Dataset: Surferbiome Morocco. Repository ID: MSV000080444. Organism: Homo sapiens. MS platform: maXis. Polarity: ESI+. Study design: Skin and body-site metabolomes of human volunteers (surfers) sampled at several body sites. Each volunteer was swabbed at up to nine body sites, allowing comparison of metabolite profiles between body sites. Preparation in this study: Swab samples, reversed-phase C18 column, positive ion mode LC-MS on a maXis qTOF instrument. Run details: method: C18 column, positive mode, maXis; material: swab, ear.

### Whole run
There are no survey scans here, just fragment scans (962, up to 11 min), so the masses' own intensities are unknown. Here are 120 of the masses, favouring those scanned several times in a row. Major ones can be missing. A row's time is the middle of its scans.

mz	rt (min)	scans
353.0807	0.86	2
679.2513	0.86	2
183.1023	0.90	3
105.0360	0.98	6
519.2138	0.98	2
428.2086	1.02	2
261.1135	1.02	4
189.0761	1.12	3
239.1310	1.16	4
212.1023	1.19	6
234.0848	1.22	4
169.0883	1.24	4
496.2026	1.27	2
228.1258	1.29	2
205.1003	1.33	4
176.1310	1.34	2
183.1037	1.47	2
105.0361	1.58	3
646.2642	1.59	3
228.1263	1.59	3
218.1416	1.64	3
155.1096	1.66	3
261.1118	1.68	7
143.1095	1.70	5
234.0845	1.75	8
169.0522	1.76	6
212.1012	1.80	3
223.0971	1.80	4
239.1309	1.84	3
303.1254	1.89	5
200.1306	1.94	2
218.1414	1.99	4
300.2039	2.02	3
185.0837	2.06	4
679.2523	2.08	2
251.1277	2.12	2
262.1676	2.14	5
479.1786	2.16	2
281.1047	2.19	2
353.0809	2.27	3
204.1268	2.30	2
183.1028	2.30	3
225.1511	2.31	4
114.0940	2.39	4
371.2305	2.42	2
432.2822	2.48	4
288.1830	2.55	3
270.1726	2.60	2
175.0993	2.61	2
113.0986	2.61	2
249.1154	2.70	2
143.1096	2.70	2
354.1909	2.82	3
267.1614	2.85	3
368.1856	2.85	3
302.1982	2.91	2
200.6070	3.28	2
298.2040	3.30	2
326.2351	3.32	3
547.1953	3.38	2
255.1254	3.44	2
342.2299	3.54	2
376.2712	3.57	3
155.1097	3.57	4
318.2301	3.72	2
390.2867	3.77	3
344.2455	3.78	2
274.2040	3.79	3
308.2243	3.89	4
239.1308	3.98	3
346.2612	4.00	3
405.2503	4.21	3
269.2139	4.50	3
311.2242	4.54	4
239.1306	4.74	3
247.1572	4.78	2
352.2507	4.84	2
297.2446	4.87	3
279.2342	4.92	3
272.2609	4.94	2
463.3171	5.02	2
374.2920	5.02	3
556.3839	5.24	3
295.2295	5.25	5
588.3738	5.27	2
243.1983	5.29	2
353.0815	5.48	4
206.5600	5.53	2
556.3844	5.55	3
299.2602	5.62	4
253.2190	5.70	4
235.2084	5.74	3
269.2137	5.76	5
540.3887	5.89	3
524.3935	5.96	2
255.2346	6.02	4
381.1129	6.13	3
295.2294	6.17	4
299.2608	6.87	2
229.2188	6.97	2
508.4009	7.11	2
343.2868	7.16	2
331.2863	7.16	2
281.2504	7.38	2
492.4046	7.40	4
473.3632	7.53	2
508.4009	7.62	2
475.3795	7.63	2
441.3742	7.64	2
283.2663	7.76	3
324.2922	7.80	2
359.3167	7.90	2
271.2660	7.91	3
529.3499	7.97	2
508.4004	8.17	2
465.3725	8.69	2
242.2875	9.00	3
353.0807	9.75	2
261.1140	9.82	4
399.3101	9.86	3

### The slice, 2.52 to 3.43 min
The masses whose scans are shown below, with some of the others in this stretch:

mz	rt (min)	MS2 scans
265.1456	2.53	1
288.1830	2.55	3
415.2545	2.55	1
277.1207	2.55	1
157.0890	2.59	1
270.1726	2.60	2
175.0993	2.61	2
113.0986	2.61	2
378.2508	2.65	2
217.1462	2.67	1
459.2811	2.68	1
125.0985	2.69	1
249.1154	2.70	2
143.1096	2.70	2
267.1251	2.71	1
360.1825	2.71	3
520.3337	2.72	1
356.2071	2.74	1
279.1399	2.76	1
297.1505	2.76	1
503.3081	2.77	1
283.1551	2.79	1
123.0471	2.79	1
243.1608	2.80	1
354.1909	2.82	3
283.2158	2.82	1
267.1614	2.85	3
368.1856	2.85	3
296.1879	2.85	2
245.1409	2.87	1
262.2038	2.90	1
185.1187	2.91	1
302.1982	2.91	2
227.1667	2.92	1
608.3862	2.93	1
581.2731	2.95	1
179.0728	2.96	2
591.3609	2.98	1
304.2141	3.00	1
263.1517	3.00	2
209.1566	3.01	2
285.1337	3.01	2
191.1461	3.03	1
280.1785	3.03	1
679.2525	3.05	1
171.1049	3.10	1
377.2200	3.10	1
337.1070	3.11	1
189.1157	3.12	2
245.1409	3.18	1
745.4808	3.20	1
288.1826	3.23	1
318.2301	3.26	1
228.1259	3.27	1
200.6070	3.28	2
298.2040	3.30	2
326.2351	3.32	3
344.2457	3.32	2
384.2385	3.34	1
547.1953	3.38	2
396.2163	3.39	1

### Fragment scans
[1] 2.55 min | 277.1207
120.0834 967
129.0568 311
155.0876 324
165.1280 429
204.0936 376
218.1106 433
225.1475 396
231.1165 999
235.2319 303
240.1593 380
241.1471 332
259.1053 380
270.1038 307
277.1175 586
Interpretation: Assigned product ions: 231.1165 C13H15N2O2+, 165.1280 C11H17O+, 155.0876 C12H11+, 129.0568 C6H9O3+, 120.0834 C8H10N+. Ion formula probably C14H17N2O4+.

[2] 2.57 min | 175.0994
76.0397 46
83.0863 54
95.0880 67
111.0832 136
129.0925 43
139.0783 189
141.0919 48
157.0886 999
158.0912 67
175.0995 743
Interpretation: Peaks explained: 157.0886 C8H13O3+, 139.0783 C8H11O2+. Likely formula C8H14O4 ([M+H]+, ion C8H15O4+).
Chance of each structure for C8H14O4 [M+H]+: Suberic acid, O=C(O)CCCCCCC(=O)O, p=0.15 | not listed, p=0.85

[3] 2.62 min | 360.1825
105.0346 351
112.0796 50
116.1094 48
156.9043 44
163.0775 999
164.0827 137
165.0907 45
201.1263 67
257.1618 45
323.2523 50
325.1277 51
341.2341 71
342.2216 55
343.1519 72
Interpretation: Assigned product ions: 165.0907 C10H13O2+, 163.0775 C10H11O2+, 116.1094 C6H14NO+, 105.0346 C7H5O+. Ion formula C20H26NO5+; adduct and structure open.

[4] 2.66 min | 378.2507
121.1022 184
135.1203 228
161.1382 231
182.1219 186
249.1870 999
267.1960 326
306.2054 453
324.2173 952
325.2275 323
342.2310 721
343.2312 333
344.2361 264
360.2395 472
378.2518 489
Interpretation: Fragment formulas: 342.2310 C18H32NO5+, 249.1870 C16H25O2+. Ion formula probably C18H36NO7+.

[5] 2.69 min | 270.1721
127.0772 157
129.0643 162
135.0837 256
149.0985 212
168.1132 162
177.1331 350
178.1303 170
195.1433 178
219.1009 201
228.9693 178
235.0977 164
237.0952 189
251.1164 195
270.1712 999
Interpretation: Assigned product ions: 149.0985 C10H13O+, 127.0772 C7H11O2+. Ion formula probably C14H24NO4+. Much of the strong signal is not assigned to this ion.

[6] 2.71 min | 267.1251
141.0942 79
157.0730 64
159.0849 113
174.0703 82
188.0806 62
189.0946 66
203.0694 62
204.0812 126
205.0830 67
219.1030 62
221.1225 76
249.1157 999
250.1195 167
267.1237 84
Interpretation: Assigned product ions: 249.1157 C14H17O4+, 219.1030 C13H15O3+, 189.0946 C12H13O2+. Ion formula C14H19O5+; adduct and structure open.

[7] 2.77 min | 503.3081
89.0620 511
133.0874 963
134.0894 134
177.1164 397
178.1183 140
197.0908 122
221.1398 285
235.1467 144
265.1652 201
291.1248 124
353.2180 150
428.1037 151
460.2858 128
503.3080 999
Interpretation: Peaks explained: 133.0874 C6H13O3+, 89.0620 C4H9O2+. [M+H]+ of C22H46O12, probably undecaethylene glycol, OCCOCCOCCOCCOCCOCCOCCOCCOCCOCCOCCO.

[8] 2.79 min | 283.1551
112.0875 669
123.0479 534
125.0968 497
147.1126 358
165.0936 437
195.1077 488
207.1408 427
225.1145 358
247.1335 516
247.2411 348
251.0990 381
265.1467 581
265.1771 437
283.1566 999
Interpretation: Assigned ions: 265.1467 C15H21O4+, 247.1335 C15H19O3+, 125.0968 C8H13O+. Ion formula probably C15H23O5+.

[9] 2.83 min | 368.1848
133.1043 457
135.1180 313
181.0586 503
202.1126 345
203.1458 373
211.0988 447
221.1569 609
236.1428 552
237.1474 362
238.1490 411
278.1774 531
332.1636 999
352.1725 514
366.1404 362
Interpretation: Likely formula C17H25N3O6 ([M+H]+, ion C17H26N3O6+). This scan alone may not settle the call.
Chance of each structure for C17H25N3O6 [M+H]+: CCCCCC(O)c1cnc2ccn(C3OC(CO)C(O)C3O)c(=O)n12 (in silico), p=0.11 | not listed, p=0.89

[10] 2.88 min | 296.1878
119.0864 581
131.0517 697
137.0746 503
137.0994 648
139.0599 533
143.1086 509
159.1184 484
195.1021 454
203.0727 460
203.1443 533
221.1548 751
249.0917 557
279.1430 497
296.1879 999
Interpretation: Fragments: 221.1548 C14H21O2+, 203.1443 C14H19O+, 159.1184 C12H15+, 143.1086 C8H15O2+, 131.0517 C9H7O+, 119.0864 C9H11+. Ion formula probably C16H26NO4+. Much of the strong signal is not assigned to this ion.

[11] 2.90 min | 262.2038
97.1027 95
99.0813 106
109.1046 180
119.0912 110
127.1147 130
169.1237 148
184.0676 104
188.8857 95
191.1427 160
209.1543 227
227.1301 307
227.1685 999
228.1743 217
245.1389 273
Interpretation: Assigned ions: 227.1685 C13H23O3+, 209.1543 C13H21O2+. Ion formula probably C13H28NO4+.

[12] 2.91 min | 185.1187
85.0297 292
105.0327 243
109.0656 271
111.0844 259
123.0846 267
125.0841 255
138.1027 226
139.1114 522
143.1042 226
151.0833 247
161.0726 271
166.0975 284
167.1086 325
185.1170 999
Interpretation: Fragments: 167.1086 C10H15O2+, 139.1114 C9H15O+. Ion formula C10H17O3+; adduct and structure open.

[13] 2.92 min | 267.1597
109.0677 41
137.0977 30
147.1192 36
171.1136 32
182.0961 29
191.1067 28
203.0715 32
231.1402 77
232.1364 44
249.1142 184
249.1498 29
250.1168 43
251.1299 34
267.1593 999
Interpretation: Ion formula probably C15H23O4+. This scan alone may not settle the call.

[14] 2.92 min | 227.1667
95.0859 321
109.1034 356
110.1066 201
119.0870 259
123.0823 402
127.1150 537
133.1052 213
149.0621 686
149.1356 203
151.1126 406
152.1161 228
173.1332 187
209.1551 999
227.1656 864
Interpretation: Assigned product ions: 209.1551 C13H21O2+, 151.1126 C10H15O+, 123.0823 C8H11O+, 109.1034 C8H13+. Ion formula probably C13H23O3+. Much of the strong signal is not assigned to this ion.

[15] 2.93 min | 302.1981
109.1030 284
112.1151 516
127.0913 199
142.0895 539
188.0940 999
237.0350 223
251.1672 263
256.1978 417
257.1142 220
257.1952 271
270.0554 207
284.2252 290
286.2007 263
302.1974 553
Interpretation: Assigned product ions: 188.0940 C8H14NO4+, 109.1030 C8H13+. Ion formula probably C15H28NO5+. Much of the strong signal is not assigned to this ion.

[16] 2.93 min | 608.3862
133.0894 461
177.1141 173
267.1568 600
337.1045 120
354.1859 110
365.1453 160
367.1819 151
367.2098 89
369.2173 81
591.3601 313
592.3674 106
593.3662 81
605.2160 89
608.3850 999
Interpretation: Ion formula probably C26H58NO14+. This scan alone may not settle the call.

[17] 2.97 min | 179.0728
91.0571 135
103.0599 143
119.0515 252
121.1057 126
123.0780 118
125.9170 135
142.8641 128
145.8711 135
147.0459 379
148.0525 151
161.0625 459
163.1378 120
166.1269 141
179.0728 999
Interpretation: Likely formula C10H10O3 ([M+H]+, ion C10H11O3+).

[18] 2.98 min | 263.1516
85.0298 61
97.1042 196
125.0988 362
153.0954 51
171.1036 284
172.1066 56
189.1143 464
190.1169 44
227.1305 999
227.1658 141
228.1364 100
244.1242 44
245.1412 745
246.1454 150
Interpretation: Assigned product ions: 245.1412 C12H21O5+, 227.1305 C12H19O4+, 189.1143 C9H17O4+. Likely formula C12H22O6 ([M+H]+, ion C12H23O6+).

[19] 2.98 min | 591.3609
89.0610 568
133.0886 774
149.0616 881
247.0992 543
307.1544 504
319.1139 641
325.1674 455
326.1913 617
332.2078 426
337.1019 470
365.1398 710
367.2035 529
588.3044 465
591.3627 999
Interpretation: Ion formula probably C26H55O14+. This scan alone may not settle the call.

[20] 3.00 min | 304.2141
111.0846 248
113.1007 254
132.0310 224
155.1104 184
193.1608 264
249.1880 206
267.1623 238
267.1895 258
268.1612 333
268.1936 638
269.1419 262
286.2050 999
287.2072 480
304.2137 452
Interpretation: Assigned ions: 286.2050 C15H28NO4+, 268.1936 C15H26NO3+, 193.1608 C13H21O+. Ion formula probably C15H30NO5+.

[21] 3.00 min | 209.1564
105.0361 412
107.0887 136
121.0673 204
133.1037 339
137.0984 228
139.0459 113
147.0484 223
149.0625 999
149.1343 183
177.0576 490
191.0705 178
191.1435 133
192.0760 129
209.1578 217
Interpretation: Assigned product ions: 137.0984 C9H13O+, 133.1037 C10H13+, 121.0673 C8H9O+, 105.0361 C7H5O+. Ion formula C13H21O2+; adduct and structure open.

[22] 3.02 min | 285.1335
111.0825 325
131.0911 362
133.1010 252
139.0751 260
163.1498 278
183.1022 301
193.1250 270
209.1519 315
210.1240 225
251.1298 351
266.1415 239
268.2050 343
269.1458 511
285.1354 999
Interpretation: Comes out with scan 18, and together they fit one molecule, C12H22O6, as [M+H]+ there and [M+Na]+ here. So this ion is probably C12H22NaO6+.

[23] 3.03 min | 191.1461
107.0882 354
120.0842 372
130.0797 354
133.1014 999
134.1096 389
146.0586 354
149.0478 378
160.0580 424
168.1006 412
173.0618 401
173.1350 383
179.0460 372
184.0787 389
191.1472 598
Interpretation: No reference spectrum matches. Formula: undetermined. Precursor loses H2O to 173.1350. Fragments with one fitting formula: 107.0882 C8H11+.

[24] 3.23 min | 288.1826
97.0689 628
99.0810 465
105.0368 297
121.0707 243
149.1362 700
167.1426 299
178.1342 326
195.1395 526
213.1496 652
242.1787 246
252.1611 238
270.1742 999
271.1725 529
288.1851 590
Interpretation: Fragments: 270.1742 C14H24NO4+, 252.1611 C14H22NO3+, 242.1787 C13H24NO3+, 213.1496 C12H21O3+, 195.1395 C12H19O2+, 99.0810 C6H11O+. Likely formula C14H25NO5 ([M+H]+, ion C14H26NO5+).

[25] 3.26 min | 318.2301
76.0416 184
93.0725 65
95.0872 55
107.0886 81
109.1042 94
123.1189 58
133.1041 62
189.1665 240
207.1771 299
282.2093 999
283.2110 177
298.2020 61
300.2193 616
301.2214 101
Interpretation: Assigned ions: 300.2193 C16H30NO4+, 282.2093 C16H28NO3+, 207.1771 C14H23O+, 189.1665 C14H21+, 123.1189 C9H15+, 76.0416 C2H6NO2+. Likely formula C16H31NO5 ([M+H]+, ion C16H32NO5+).

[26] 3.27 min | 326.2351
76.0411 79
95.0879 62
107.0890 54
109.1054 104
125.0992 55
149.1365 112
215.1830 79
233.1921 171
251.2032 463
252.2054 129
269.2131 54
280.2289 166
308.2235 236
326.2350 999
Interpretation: Assigned ions: 308.2235 C18H30NO3+, 251.2032 C16H27O2+. Ion formula C18H32NO4+; adduct and structure open. Class: Carboxylic acids and derivatives.

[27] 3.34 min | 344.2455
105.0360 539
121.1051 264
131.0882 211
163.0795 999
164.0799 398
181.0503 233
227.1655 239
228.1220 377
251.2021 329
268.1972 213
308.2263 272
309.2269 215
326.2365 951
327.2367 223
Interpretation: Fragment formulas: 326.2365 C18H32NO4+, 251.2021 C16H27O2+, 105.0360 C7H5O+. Ion formula probably C18H34NO5+.

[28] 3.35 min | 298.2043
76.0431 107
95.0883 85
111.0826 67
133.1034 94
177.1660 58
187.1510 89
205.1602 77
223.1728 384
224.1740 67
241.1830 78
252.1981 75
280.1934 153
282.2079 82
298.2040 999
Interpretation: Fragments: 280.1934 C16H26NO3+, 223.1728 C14H23O2+, 133.1034 C10H13+. Ion formula probably C16H28NO4+.

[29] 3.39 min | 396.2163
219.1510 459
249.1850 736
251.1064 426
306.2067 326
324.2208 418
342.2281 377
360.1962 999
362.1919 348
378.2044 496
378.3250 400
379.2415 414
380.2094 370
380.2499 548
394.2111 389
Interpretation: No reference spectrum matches. Formula: undetermined. Precursor loses H2O to 378.2044, 2 H2O to 360.1962.

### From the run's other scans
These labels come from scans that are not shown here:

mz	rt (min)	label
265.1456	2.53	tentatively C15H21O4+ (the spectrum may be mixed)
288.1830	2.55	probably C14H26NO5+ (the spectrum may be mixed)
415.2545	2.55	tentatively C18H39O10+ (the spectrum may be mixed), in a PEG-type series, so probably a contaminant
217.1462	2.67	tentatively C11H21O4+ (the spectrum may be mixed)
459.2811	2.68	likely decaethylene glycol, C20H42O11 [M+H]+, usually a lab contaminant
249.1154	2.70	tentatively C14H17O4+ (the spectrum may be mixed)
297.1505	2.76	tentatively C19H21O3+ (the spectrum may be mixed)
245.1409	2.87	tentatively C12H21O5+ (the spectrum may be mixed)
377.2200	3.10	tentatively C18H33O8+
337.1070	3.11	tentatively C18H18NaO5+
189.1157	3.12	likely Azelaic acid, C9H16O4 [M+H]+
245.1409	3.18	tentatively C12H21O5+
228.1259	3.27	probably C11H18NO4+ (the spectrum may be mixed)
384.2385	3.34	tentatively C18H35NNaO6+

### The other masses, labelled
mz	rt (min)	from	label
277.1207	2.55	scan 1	tentatively C14H17N2O4+
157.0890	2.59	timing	probably [M+H-H2O]+ of the molecule that gives 175.0993 (C8H14O4)
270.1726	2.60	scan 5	tentatively C14H24NO4+ (the spectrum may be mixed)
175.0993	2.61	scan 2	probably C8H14O4 [M+H]+
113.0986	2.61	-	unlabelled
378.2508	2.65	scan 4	tentatively C18H36NO7+
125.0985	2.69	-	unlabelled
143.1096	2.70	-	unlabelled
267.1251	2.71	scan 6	C14H19O5+
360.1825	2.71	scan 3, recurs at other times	C20H26NO5+ (perhaps background, or a peak's tail)
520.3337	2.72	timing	probably [M+NH4]+ of the molecule that gives 503.3081 (likely undecaethylene glycol), usually a lab contaminant
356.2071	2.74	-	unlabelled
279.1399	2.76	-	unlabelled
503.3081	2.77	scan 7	likely undecaethylene glycol, C22H46O12 [M+H]+, usually a lab contaminant
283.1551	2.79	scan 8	tentatively C15H23O5+
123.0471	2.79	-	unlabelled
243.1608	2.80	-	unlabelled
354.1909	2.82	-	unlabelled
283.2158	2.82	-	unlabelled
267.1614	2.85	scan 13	tentatively C15H23O4+
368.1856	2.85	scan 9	probably C17H25N3O6 [M+H]+
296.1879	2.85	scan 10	tentatively C16H26NO4+ (the spectrum may be mixed)
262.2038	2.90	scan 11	tentatively C13H28NO4+
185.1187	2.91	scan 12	probably C10H17O3+
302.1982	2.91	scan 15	tentatively C15H28NO5+ (the spectrum may be mixed)
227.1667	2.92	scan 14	tentatively C13H23O3+ (the spectrum may be mixed)
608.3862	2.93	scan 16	tentatively C26H58NO14+
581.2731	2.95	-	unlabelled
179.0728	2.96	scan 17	probably C10H10O3 [M+H]+
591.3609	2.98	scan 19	tentatively C26H55O14+
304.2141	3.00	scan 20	tentatively C15H30NO5+
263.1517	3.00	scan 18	probably C12H22O6 [M+H]+
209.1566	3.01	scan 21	probably C13H21O2+
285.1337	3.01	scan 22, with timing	probably [M+Na]+ of the molecule that gives 263.1517 (C12H22O6)
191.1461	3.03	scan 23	unlabelled
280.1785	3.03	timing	probably [M+NH4]+ of the molecule that gives 263.1517 (C12H22O6)
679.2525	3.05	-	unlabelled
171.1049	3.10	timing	probably [M+H-H2O]+ of the molecule that gives 189.1157 (likely Azelaic acid)
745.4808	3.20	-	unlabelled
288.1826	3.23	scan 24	probably C14H25NO5 [M+H]+
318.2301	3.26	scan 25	probably C16H31NO5 [M+H]+
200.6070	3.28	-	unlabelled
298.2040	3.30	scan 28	tentatively C16H28NO4+
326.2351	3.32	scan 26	C18H32NO4+
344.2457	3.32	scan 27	tentatively C18H34NO5+
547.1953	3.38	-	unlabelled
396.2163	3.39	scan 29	unlabelled

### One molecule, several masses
- At 2.61 min, 2 masses probably come from one molecule, C8H14O4: 175.0993 [M+H]+ and 157.0890 [M+H-H2O]+.
- At 2.77 min, 2 masses probably come from one molecule, likely undecaethylene glycol (C22H46O12), usually a lab contaminant: 503.3081 [M+H]+ and 520.3337 [M+NH4]+.
- At 3.00 min, 3 masses probably come from one molecule, C12H22O6: 263.1517 [M+H]+, 285.1337 [M+Na]+ and 280.1785 [M+NH4]+.
- At 3.12 min, 2 masses probably come from one molecule, likely Azelaic acid (C9H16O4): 189.1157 [M+H]+ and 171.1049 [M+H-H2O]+.